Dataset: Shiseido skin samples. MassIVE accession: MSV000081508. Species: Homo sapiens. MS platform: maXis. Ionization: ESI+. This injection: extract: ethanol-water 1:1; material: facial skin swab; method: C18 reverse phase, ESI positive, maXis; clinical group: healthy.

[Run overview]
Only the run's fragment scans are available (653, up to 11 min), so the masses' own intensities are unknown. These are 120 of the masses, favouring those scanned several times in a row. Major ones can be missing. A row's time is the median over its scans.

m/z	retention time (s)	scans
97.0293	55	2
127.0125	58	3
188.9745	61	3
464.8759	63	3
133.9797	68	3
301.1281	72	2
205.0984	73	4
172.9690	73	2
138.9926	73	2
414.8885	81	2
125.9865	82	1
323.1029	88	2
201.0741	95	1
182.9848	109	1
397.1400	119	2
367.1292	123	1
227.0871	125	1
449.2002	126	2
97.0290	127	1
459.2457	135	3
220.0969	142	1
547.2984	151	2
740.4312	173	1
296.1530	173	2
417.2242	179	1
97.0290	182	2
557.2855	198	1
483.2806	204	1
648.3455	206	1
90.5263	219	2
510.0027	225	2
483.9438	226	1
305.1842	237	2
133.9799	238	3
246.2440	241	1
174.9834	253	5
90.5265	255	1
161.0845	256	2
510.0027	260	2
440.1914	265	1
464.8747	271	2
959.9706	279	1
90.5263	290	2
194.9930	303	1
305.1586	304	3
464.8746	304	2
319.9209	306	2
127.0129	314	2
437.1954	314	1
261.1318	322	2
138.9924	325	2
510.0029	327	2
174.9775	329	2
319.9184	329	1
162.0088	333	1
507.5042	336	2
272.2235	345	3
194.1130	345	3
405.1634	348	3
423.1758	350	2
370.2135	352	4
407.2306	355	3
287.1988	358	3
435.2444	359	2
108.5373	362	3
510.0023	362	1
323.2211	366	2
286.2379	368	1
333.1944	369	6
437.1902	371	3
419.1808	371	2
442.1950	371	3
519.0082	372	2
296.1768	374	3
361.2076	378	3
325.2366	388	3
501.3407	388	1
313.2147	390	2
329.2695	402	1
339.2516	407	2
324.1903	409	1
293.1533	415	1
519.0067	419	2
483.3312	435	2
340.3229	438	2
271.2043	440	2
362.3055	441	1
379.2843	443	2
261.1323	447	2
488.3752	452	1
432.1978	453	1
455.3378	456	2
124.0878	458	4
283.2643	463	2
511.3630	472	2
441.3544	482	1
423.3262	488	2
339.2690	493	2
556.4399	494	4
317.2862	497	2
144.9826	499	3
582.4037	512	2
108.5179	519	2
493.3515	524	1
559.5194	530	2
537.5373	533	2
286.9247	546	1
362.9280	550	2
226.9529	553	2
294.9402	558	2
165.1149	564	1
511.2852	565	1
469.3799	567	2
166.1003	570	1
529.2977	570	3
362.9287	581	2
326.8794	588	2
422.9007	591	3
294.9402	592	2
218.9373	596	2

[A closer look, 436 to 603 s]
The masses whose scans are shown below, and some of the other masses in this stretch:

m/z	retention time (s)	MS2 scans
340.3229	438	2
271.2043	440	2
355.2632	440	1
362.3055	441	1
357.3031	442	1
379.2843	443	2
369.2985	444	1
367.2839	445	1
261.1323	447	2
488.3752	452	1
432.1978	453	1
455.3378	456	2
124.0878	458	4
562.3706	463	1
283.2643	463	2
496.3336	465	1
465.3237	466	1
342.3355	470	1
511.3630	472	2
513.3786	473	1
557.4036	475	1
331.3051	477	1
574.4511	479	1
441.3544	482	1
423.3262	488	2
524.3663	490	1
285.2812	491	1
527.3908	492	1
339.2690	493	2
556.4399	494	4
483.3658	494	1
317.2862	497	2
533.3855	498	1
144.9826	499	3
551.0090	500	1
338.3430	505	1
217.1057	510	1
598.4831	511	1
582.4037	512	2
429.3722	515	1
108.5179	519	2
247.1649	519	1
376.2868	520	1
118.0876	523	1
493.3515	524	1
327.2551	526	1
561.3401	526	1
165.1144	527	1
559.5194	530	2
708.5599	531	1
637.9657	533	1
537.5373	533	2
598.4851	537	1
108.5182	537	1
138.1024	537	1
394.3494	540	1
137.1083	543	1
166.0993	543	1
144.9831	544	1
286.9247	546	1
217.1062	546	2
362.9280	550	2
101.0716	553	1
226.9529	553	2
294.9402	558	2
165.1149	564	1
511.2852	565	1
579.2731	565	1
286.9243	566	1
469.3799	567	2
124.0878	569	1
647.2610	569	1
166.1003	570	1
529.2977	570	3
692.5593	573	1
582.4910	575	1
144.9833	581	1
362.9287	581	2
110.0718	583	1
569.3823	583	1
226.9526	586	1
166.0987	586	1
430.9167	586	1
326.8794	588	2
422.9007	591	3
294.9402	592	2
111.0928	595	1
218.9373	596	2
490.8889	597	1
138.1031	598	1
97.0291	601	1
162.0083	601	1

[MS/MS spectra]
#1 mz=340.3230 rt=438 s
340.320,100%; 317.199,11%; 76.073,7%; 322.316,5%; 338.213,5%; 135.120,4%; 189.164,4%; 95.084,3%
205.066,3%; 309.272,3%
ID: Best ion formula, uncertain: C21H42NO2+. This scan alone may not settle the call.

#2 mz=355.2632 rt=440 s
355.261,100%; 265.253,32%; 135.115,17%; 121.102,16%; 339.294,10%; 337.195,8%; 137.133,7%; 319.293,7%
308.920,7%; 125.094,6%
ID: Candidate ion formulas, none certain: C24H35O2+ 0.11.

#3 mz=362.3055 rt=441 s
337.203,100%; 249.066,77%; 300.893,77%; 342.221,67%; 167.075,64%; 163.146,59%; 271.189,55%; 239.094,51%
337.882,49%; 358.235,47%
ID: Best ion formula, uncertain: C21H41NNaO2+. This ion alone may not settle the call. Much of the strong signal is not assigned to this ion.

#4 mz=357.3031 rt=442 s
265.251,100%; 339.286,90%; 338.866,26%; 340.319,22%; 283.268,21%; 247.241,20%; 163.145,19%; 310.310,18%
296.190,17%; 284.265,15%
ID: Likely formula C21H40O4 ([M+H]+, ion C21H41O4+).

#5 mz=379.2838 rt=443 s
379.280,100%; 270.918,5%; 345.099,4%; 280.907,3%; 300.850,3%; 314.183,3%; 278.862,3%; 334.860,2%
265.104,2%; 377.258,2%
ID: Appears at about the same time as scan 4, and the two masses fit one molecule, C21H40O4, as [M+H]+ there and [M+Na]+ here. The ion is then C21H40NaO4+.

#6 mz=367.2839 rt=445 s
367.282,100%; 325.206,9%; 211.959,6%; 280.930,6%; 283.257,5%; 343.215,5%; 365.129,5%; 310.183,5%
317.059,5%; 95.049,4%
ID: Best ion formula, uncertain: C20H40NaO4+. This ion alone may not settle the call.

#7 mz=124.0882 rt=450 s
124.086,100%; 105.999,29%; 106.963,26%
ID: Best ion formula, uncertain: C6H10N3+. This scan alone may not settle the call.

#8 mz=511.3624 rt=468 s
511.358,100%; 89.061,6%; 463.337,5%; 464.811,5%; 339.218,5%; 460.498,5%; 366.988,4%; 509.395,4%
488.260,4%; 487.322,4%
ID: No confident match or formula.

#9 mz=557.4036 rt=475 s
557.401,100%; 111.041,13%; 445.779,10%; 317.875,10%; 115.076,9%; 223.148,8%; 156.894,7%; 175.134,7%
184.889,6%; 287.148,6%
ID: Best ion formula, uncertain: C29H58NaO8+. This ion alone may not settle the call.

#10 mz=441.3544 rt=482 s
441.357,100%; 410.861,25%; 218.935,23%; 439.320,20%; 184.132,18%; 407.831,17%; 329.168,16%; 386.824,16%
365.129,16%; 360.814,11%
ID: Best ion formula, uncertain: C24H50NaO5+. This ion alone may not settle the call. Much of the strong signal is not assigned to this ion.

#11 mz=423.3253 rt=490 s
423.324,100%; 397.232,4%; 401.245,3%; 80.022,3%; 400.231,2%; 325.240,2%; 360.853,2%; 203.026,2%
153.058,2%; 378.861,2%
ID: Best ion formula, uncertain: C27H44NaO2+. This ion alone may not settle the call.

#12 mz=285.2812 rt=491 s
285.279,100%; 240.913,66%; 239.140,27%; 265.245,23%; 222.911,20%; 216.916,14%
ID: Best ion formula, uncertain: C18H37O2+. This scan alone may not settle the call. Much of the strong signal is not assigned to this ion.

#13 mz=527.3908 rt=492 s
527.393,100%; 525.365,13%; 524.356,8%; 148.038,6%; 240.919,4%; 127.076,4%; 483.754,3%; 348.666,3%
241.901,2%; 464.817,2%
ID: Composition C28H56NaO7+; not identified further. This ion alone may not settle the call.

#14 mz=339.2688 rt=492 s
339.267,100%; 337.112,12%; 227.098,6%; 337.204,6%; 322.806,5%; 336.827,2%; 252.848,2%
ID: Best ion formula, uncertain: C22H36NaO+. This ion alone may not settle the call.

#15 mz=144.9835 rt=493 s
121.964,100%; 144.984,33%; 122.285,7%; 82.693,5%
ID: Best ion formula, uncertain: C5H2N2NaS+. This scan alone may not settle the call. Much of the strong signal is not assigned to this ion.

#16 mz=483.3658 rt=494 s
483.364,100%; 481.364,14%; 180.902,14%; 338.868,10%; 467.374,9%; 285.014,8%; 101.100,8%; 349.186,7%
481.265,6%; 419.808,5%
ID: Best ion formula, uncertain: C26H52NaO6+. This ion alone may not settle the call.

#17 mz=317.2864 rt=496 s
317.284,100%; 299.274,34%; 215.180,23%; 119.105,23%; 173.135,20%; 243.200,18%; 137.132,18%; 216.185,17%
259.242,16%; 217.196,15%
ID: Best ion formula, uncertain: C22H37O+. This scan alone may not settle the call.

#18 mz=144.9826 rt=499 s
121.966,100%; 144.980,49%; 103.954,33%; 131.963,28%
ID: Likely chromium adduct ion: CrC2H7NO3+. Confidence 0.86.

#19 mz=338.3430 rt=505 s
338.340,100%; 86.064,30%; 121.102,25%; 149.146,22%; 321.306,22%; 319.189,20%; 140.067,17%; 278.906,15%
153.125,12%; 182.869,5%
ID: Best ion formula, uncertain: C22H44NO+. This scan alone may not settle the call.

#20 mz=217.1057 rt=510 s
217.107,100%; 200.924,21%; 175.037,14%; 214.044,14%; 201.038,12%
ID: Likely inorganic or metal-containing ion. This scan alone may not settle the call. Confidence 0.73.

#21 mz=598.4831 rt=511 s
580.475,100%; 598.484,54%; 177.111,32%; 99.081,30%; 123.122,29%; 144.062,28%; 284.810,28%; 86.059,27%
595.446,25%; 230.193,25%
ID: Candidate ion formulas, none certain: C38H64NO4+ 0.92. Top candidate: [M+H]+ of C38H63NO4. Mass differences fit H2O to 580.475.

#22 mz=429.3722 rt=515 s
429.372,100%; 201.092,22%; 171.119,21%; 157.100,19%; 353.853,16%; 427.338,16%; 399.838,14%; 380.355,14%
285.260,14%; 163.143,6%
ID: Best ion formula, uncertain: C29H49O2+.

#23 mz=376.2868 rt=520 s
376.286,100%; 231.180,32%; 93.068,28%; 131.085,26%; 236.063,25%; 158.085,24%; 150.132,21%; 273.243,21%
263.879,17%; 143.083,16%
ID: Best ion formula, uncertain: C23H38NO3+. This scan alone may not settle the call.

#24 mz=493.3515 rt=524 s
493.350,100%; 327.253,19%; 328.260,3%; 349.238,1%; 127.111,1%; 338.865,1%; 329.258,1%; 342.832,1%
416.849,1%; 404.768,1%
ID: Best ion formula, uncertain: C27H50NaO6+.

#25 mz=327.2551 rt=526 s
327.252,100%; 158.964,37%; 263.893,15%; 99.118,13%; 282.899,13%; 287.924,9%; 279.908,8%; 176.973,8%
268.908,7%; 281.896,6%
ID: Best ion formula, uncertain: C19H35O4+. This scan alone may not settle the call.

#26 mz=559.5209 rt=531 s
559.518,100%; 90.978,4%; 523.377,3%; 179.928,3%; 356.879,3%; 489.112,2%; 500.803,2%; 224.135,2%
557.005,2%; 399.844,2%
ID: Best ion formula, uncertain: C34H68N2NaO2+. This ion alone may not settle the call.

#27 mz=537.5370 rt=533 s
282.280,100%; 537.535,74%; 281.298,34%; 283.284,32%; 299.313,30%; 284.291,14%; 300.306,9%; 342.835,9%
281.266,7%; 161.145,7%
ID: Tentatively N-[2-(hexadecanoylamino)ethyl]hexadecanamide, CCCCCCCCCCCCCCCC(=O)NCCNC(=O)CCCCCCCCCCCCCCC or a related isomer (C34H68N2O2, [M+H]+). Confidence 0.69. Class: Fatty Acyls.

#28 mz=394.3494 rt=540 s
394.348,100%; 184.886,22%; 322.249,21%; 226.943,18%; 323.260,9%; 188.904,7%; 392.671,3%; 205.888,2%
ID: Best ion formula, uncertain: C28H44N+. This scan alone may not settle the call.

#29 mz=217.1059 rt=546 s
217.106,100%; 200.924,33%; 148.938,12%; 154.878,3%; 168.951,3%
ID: Likely inorganic or metal-containing ion. This scan alone may not settle the call. Confidence 0.77.

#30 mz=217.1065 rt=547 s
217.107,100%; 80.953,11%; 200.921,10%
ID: Likely inorganic or metal-containing ion. This scan alone may not settle the call. Confidence 0.73.

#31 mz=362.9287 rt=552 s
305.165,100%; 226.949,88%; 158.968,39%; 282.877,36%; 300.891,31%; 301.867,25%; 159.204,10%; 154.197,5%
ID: Likely salt cluster ion. This scan alone may not settle the call. Confidence 0.75.

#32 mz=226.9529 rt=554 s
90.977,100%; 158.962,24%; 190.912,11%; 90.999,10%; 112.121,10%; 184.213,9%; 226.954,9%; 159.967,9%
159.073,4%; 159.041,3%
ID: Likely salt cluster ion. This scan alone may not settle the call. Confidence 0.95.

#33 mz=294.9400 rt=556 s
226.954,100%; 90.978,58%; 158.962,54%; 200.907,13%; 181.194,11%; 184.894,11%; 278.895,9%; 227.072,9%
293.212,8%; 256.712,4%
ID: Likely salt cluster ion. Confidence 0.97.

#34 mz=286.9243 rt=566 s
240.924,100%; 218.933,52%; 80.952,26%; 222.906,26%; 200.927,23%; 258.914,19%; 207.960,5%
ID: Likely inorganic or metal-containing ion. This scan alone may not settle the call. Confidence 0.72.

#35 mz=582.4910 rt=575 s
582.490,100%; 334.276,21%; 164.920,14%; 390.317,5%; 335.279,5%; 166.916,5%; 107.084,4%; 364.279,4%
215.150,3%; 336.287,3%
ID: No annotation.

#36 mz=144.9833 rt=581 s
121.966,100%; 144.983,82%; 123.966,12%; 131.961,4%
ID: Best ion formula, uncertain: C5H2N2NaS+. This scan alone may not settle the call. Much of the strong signal is not assigned to this ion.

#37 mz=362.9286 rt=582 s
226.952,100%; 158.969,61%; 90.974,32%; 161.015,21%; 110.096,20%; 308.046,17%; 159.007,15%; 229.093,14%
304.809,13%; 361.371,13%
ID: Likely salt cluster ion. Confidence 0.80.

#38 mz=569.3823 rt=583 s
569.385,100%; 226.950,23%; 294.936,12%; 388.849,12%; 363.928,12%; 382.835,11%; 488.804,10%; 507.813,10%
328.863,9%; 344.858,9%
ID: Best ion formula, uncertain: C33H54NaO6+. This ion alone may not settle the call.

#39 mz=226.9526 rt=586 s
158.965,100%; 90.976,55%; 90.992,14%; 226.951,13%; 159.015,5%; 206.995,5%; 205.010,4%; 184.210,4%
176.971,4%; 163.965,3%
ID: Likely salt cluster ion. This scan alone may not settle the call. Confidence 0.95.

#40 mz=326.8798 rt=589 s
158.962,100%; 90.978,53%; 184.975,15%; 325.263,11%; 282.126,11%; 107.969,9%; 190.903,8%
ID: Likely inorganic or metal-containing ion. This scan alone may not settle the call. Confidence 0.78.

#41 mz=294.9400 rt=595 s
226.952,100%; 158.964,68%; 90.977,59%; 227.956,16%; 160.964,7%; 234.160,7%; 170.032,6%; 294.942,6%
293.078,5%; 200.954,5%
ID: Likely salt cluster ion. Confidence 0.97.

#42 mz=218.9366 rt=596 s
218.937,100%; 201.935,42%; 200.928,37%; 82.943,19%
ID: Likely inorganic or metal-containing ion. This scan alone may not settle the call. Confidence 0.78.

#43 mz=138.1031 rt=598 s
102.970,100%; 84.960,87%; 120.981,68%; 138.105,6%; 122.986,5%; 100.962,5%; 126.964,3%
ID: Likely formula C7H11N3 ([M+H]+, ion C7H12N3+). Much of the strong signal is not assigned to this ion.

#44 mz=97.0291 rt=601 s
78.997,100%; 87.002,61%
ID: Best ion formula, uncertain: C5H5O2+. This scan alone may not settle the call.

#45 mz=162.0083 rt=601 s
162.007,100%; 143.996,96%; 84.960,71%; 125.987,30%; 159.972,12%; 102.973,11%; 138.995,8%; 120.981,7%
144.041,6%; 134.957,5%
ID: Likely inorganic or metal-containing ion. Confidence 0.80.

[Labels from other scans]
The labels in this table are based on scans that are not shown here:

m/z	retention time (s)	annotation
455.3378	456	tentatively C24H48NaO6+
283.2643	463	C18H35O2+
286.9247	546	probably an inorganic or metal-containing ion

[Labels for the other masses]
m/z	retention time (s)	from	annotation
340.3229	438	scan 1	tentatively C21H42NO2+
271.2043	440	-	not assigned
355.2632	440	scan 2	not assigned
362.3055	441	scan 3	tentatively C21H41NNaO2+ (the spectrum may be mixed)
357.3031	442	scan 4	probably C21H40O4 [M+H]+
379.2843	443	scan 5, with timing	probably [M+Na]+ of the molecule that gives 357.3031 (C21H40O4)
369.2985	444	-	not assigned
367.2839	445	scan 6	tentatively C20H40NaO4+
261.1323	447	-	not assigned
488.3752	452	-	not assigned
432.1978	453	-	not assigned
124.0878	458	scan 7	tentatively C6H10N3+
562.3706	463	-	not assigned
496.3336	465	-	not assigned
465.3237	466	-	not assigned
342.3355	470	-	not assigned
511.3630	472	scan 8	not assigned
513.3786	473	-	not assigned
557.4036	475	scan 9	tentatively C29H58NaO8+
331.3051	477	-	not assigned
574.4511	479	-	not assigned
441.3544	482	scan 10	tentatively C24H50NaO5+ (the spectrum may be mixed)
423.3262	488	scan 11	tentatively C27H44NaO2+
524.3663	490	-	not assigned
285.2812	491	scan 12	tentatively C18H37O2+ (the spectrum may be mixed)
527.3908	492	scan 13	probably C28H56NaO7+
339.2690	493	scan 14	tentatively C22H36NaO+
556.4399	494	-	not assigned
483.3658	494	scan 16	tentatively C26H52NaO6+
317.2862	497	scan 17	tentatively C22H37O+
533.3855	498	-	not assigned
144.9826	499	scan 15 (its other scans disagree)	tentatively C5H2N2NaS+ (the spectrum may be mixed)
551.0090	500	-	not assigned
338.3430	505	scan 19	tentatively C22H44NO+
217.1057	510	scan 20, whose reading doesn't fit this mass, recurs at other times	not assigned (perhaps background, or a peak's tail)
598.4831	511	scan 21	not assigned
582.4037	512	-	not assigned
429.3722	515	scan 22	tentatively C29H49O2+
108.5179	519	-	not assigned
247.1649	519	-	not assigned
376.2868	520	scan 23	tentatively C23H38NO3+
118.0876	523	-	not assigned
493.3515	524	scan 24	tentatively C27H50NaO6+
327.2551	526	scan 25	tentatively C19H35O4+
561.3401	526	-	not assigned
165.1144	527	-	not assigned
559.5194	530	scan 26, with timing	probably [M+Na]+ of the molecule that gives 537.5373 (tentatively N-[2-(hexadecanoylamino)ethyl]hexadecanamide or an isomer), usually a lab contaminant
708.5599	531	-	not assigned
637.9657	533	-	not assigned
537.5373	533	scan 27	tentatively N-[2-(hexadecanoylamino)ethyl]hexadecanamide or an isomer, C34H68N2O2 [M+H]+, usually a lab contaminant
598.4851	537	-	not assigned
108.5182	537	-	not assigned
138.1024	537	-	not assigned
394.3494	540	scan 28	tentatively C28H44N+
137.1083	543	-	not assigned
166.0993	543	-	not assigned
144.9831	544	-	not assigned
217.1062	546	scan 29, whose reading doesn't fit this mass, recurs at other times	not assigned (perhaps background, or a peak's tail)
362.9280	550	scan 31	probably a salt cluster ion
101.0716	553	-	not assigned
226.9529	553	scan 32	probably a salt cluster ion
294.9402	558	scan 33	probably a salt cluster ion
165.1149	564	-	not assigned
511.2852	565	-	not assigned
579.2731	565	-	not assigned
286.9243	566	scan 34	probably an inorganic or metal-containing ion
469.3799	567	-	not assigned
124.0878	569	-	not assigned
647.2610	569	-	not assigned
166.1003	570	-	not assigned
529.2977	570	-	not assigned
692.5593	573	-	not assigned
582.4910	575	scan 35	not assigned
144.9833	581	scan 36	tentatively C5H2N2NaS+ (the spectrum may be mixed)
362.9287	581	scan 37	probably a salt cluster ion
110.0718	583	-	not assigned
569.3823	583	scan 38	tentatively C33H54NaO6+
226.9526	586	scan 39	probably a salt cluster ion
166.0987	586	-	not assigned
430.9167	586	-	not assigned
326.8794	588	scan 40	probably an inorganic or metal-containing ion
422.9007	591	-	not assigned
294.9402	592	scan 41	probably a salt cluster ion
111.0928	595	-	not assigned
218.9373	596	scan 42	probably an inorganic or metal-containing ion
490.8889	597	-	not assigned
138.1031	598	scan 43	probably C7H11N3 [M+H]+ (the spectrum may be mixed)
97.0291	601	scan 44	tentatively C5H5O2+
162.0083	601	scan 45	probably an inorganic or metal-containing ion

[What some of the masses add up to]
- At 442 s, 2 masses probably come from one molecule, C21H40O4: 357.3031 [M+H]+ and 379.2843 [M+Na]+.
- At 533 s, 2 masses probably come from one molecule, tentatively N-[2-(hexadecanoylamino)ethyl]hexadecanamide or an isomer (C34H68N2O2), usually a lab contaminant: 537.5373 [M+H]+ and 559.5194 [M+Na]+.